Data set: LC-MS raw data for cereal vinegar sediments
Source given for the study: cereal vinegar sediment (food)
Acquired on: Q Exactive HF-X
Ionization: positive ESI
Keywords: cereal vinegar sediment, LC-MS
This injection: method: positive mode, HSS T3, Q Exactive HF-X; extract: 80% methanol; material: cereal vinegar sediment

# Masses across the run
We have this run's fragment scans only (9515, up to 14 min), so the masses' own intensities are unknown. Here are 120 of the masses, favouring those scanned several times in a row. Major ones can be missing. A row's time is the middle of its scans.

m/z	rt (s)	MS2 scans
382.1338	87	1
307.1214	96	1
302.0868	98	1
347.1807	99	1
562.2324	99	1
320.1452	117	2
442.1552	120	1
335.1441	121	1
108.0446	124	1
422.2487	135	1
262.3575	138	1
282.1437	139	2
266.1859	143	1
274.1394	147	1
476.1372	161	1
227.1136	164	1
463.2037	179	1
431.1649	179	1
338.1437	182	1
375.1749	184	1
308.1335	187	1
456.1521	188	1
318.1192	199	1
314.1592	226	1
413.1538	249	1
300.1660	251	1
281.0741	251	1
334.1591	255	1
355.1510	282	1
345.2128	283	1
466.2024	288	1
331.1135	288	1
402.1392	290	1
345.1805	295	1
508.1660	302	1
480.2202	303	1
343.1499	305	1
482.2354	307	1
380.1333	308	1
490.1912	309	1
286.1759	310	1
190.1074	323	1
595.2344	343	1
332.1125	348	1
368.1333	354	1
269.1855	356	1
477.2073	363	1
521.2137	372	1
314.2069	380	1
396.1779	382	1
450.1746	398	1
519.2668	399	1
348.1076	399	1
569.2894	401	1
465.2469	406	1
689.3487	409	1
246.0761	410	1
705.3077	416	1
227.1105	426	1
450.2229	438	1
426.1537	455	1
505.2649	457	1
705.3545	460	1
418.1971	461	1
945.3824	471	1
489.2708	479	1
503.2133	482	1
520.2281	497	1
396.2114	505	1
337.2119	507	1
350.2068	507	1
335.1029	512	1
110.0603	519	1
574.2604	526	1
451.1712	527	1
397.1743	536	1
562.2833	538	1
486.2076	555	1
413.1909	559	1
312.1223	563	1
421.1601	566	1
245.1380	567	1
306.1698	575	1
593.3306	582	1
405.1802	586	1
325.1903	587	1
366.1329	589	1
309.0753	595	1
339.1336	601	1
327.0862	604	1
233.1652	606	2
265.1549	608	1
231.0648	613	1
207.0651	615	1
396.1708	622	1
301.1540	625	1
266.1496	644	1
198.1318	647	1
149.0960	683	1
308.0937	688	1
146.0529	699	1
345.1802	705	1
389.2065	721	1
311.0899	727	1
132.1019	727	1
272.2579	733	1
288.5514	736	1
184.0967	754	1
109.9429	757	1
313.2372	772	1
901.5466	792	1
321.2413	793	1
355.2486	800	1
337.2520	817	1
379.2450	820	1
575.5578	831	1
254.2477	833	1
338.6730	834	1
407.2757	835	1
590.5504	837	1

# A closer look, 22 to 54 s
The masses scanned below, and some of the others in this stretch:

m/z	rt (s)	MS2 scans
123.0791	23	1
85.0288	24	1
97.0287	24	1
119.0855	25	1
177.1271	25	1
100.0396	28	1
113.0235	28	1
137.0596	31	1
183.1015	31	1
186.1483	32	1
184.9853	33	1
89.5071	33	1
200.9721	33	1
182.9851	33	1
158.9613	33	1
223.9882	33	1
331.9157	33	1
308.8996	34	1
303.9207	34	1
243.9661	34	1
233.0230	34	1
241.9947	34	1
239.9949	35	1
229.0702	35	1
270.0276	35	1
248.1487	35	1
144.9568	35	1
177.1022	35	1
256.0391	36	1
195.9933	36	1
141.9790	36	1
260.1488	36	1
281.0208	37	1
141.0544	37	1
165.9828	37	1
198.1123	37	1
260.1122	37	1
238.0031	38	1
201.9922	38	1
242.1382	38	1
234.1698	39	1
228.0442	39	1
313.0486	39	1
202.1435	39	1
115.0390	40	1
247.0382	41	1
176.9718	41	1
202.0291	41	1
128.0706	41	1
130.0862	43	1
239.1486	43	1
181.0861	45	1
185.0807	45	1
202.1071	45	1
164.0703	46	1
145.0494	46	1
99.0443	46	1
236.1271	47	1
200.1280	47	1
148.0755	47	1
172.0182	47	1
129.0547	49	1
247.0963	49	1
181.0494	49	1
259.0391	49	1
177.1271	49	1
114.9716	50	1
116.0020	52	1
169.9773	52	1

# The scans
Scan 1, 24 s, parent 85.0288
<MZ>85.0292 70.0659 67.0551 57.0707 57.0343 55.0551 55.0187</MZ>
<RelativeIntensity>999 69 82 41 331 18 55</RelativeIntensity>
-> Neutral losses: CO to 57.0343, CH2O to 55.0187. Small ions: 57.0343 C3H5O+, 55.0187 C3H3O+.

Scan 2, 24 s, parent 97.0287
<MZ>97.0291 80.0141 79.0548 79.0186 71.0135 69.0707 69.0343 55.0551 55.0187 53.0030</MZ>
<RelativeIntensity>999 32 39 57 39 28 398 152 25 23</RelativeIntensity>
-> Ion C5H5O2+, likely [M+H]+ of C5H4O2; structure open.
Structure candidates for C5H4O2 [M+H]+, most likely first:
- 4-Pyrone, O=c1ccocc1 (0.14)
- 4-Cyclopentene-1,3-dione, O=C1C=CC(=O)C1 (0.04)
- 2-Pyrone, O=c1cccco1 (0.04)
- C#CC(=O)C=CO (in silico) (0.03)
- other (0.75)
Peaks:
- 53.0030 C3HO+
- 55.0187 C3H3O+
- 69.0343 C4H5O+
- 71.0135 C3H3O2+
- 79.0186 C5H3O+
- 97.0291 precursor

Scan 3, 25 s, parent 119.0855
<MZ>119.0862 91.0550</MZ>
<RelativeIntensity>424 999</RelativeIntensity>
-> Composition C9H11+; not identified further. This scan alone may not settle the call.
Peaks:
- 91.0550 C7H7+
- 119.0862 precursor

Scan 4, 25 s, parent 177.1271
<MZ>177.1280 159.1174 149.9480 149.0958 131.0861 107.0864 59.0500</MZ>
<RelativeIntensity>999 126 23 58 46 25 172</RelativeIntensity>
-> Ion C12H17O+, likely [M+H]+ of C12H16O; structure open.
Peaks:
- 59.0500 C3H7O+
- 107.0864 C8H11+
- 131.0861 C10H11+
- 149.0958 C10H13O+
- 159.1174 C12H15+
- 177.1280 precursor

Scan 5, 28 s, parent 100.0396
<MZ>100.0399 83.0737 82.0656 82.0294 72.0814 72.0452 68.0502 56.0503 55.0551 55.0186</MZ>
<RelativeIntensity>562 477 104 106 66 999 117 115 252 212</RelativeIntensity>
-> Tentatively Succinimide, O=C1CCC(=O)N1 (C4H5NO2, [M+H]+).
Structure candidates for C4H5NO2 [M+H]+, most likely first:
- Succinimide, O=C1CCC(=O)N1 (0.53)
- 5-iminooxolan-2-one, N=C1CCC(=O)O1 (0.12)
- other (0.35)
Peaks:
- 55.0186 C3H3O+
- 56.0503 C3H6N+
- 72.0452 C3H6NO+
- 82.0294 C4H4NO+
- 100.0399 precursor

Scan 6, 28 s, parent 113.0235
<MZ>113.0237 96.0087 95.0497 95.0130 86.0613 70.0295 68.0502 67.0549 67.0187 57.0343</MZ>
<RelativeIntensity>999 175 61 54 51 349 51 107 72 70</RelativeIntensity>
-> Best ion formula, uncertain: C5H5O3+.

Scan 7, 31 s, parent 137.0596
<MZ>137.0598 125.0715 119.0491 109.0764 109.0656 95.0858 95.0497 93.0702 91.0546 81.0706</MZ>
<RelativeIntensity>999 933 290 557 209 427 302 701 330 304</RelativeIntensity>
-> Ion C8H9O2+, likely [M+H]+ of C8H8O2; structure open.
Structure candidates for C8H8O2 [M+H]+, most likely first:
- Phenylacetic acid, O=C(O)Cc1ccccc1 (0.14)
- 4-Methylbenzoic acid, Cc1ccc(C(=O)O)cc1 (0.05)
- 8-oxatetracyclo[4.3.0.02,4.02,9]nonan-7-one, O=C1OC2C3C1CC1CC123 (0.04)
- o-Toluic acid, Cc1ccccc1C(=O)O (0.03)
- other (0.74)
Peaks:
- 81.0706 C6H9+
- 91.0546 C7H7+
- 93.0702 C7H9+
- 95.0497 C6H7O+
- 109.0656 C7H9O+
- 119.0491 C8H7O+
- 137.0598 precursor

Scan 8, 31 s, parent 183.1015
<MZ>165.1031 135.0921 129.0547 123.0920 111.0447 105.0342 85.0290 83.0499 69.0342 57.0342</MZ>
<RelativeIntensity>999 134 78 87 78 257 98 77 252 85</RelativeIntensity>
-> Composition C10H15O3+; not identified further.

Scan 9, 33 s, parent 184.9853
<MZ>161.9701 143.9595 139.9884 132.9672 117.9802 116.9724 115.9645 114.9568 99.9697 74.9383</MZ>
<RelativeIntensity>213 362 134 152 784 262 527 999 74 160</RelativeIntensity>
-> Reads as inorganic or metal-containing ion.

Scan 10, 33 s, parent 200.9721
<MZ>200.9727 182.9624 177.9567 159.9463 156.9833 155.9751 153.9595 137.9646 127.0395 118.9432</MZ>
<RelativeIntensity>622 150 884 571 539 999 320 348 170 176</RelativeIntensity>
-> Reads as inorganic or metal-containing ion.

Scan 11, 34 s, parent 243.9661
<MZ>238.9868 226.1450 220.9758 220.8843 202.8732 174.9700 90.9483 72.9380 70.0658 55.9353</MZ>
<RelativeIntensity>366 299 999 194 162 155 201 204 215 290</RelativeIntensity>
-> Reads as inorganic or metal-containing ion.

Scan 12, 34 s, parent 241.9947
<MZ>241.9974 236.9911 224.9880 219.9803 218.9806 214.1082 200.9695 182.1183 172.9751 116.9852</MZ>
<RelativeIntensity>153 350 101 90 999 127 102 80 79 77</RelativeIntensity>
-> Not annotated.

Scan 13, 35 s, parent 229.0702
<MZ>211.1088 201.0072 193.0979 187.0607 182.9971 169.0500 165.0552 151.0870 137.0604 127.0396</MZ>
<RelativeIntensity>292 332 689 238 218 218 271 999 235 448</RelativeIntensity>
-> Best ion formula, uncertain: C10H13O6+. Some main peaks are unassigned, so the spectrum may be mixed.

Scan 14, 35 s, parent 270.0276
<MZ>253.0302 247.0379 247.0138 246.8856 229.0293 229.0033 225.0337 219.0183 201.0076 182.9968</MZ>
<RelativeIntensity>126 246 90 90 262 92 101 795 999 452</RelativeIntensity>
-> Probably not a sample metabolite as such: iron adduct ion, FeC7H15N2O4Na+.

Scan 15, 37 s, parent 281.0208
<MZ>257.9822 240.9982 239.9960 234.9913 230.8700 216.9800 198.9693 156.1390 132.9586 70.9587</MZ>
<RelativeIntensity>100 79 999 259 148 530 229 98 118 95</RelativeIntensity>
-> Probably not a sample metabolite as such: iron adduct ion, FeC10H13N2O4+.

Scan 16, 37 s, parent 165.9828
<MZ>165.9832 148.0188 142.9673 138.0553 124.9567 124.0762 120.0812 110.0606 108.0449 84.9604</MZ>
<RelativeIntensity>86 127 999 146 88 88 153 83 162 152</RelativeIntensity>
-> No confident match or formula.

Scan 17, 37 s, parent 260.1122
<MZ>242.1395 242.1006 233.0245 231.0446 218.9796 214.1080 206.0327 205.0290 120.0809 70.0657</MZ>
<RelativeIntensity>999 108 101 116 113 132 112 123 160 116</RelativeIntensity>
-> Neutral losses: CH2O2 to 214.1080. Small ions: 120.0809 C8H10N+, 70.0657 C4H8N+. Commonly read as 120.0809 (phenylalanine immonium), though other structures fit.

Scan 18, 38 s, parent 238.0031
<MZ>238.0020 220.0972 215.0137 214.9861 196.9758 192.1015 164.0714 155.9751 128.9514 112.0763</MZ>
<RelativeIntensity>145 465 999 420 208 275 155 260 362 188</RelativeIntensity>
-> Unassigned.

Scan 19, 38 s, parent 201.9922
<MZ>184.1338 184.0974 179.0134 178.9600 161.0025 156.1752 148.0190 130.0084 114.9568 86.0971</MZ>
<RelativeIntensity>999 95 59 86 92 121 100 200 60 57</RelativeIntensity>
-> Unknown.

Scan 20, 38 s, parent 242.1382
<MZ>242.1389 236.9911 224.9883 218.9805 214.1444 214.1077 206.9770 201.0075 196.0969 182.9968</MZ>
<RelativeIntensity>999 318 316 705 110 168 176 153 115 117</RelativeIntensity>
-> Best ion formula, uncertain: C12H20NO4+. This ion alone may not settle the call. Some main peaks are unassigned, so the spectrum may be mixed.

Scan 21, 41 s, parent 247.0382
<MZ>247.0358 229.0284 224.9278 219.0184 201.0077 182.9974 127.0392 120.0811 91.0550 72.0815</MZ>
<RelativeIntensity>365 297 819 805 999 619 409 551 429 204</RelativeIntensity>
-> Neutral losses: H2O to 229.0284. Small ions: 127.0392 C6H7O3+, 91.0550 C7H7+, 72.0815 C4H10N+. Commonly read as 91.0550 (benzyl or tropylium), though other structures fit.

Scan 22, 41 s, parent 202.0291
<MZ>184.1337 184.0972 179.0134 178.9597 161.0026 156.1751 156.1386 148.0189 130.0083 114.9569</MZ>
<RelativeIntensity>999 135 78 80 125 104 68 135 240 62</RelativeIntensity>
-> No confident match or formula.

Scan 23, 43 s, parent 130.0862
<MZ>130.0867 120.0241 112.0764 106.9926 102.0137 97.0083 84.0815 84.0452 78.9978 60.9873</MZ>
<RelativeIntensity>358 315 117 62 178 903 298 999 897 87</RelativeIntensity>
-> Composition C6H12NO2+; not identified further. Some main peaks are unassigned, so the spectrum may be mixed.

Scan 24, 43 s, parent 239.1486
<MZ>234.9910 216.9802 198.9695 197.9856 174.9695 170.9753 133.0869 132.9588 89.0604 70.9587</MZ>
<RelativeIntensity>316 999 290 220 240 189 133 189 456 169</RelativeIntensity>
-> Best ion formula, uncertain: C10H23O6+. The call may need more than this one scan. Some main peaks are unassigned, so the spectrum may be mixed.

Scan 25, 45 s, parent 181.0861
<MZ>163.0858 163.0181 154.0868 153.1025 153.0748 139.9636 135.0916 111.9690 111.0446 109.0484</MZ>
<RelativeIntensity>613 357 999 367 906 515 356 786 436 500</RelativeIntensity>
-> Small ions: 111.0446 C6H7O2+.

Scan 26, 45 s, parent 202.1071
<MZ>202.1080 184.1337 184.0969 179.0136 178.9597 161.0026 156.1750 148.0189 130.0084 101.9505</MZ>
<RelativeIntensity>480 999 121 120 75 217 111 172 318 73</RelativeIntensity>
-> Composition C9H16NO4+; not identified further. Some main peaks are unassigned, so the spectrum may be mixed.

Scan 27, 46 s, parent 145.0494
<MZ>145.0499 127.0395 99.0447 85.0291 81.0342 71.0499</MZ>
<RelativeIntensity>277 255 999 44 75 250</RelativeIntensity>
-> Composition C6H9O4+; not identified further.
Peaks:
- 71.0499 C4H7O+
- 81.0342 C5H5O+
- 85.0291 C4H5O2+
- 99.0447 C5H7O2+
- 127.0395 C6H7O3+
- 145.0499 precursor

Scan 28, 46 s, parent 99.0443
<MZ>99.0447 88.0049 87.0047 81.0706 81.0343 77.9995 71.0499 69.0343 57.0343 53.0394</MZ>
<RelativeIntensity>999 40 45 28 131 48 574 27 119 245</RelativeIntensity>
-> Composition C5H7O2+; not identified further.
Peaks:
- 53.0394 C4H5+
- 57.0343 C3H5O+
- 69.0343 C4H5O+
- 71.0499 C4H7O+
- 81.0343 C5H5O+
- 99.0447 precursor

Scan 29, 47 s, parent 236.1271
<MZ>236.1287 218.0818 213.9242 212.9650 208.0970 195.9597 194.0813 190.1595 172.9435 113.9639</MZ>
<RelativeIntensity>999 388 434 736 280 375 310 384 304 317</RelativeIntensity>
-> Neutral losses: C2H4 to 208.0970, C3H6 to 194.0813.

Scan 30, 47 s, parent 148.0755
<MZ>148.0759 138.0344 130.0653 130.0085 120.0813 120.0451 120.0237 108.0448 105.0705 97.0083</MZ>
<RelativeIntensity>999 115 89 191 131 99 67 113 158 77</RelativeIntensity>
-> Composition C9H10NO+; not identified further.
Peaks:
- 105.0705 C8H9+
- 108.0448 C6H6NO+
- 120.0451 C7H6NO+
- 120.0813 C8H10N+
- 130.0653 C9H8N+
- 148.0759 precursor

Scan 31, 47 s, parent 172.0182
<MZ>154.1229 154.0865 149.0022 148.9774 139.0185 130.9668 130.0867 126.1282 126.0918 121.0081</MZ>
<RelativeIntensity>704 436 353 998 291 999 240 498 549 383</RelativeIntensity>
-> Unassigned.

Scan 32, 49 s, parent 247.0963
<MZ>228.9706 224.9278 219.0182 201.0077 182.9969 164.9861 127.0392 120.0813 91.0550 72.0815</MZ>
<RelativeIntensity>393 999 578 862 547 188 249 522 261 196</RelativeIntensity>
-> Small ions: 127.0392 C6H7O3+, 91.0550 C7H7+, 72.0815 C4H10N+. Commonly read as 91.0550 (benzyl or tropylium), though other structures fit.

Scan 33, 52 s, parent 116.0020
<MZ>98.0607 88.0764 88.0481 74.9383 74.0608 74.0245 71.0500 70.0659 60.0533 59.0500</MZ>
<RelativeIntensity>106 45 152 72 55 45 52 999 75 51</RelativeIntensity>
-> Unassigned.

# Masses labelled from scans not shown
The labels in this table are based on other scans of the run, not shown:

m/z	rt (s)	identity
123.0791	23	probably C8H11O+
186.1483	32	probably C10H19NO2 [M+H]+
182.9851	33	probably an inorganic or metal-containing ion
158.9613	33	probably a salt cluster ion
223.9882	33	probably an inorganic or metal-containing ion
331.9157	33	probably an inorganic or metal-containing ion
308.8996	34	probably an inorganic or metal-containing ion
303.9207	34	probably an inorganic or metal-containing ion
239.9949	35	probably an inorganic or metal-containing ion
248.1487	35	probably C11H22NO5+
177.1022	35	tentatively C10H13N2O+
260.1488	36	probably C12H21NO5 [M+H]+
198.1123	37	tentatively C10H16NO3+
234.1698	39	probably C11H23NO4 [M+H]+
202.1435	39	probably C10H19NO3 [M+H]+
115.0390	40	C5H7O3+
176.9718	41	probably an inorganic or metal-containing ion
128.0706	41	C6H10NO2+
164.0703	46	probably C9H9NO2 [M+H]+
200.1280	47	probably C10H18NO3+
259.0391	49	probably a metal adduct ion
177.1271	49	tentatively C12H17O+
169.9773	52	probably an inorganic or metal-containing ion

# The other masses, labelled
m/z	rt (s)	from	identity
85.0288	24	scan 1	not assigned
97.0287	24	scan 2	probably C5H4O2 [M+H]+
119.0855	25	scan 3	probably C9H11+
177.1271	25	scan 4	probably C12H16O [M+H]+
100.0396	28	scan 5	tentatively Succinimide, C4H5NO2 [M+H]+
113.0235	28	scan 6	tentatively C5H5O3+
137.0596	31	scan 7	probably C8H8O2 [M+H]+
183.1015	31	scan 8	probably C10H15O3+
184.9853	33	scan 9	probably an inorganic or metal-containing ion
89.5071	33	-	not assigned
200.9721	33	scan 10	probably an inorganic or metal-containing ion
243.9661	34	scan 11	probably an inorganic or metal-containing ion
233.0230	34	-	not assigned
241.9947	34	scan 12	not assigned
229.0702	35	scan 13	tentatively C10H13O6+ (the spectrum may be mixed)
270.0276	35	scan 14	probably an iron adduct ion
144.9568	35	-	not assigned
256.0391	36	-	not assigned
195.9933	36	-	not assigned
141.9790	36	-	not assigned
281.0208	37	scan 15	probably an iron adduct ion
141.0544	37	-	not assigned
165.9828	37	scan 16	not assigned
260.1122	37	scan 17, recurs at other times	not assigned (perhaps background, or a peak's tail)
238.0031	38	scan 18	not assigned
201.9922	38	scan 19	not assigned
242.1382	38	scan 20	tentatively C12H20NO4+ (the spectrum may be mixed)
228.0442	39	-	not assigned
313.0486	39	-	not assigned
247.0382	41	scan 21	not assigned
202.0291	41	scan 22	not assigned
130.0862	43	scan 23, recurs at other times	probably C6H12NO2+ (the spectrum may be mixed) (perhaps background, or a peak's tail)
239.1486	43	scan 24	tentatively C10H23O6+ (the spectrum may be mixed)
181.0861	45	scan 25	not assigned
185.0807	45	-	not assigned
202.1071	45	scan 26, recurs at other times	probably C9H16NO4+ (the spectrum may be mixed) (perhaps background, or a peak's tail)
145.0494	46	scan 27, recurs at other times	C6H9O4+ (perhaps background, or a peak's tail)
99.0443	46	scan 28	C5H7O2+
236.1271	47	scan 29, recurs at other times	not assigned (perhaps background, or a peak's tail)
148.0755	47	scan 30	C9H10NO+
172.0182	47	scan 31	not assigned
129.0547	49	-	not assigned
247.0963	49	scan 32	not assigned
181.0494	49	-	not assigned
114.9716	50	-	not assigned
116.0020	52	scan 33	not assigned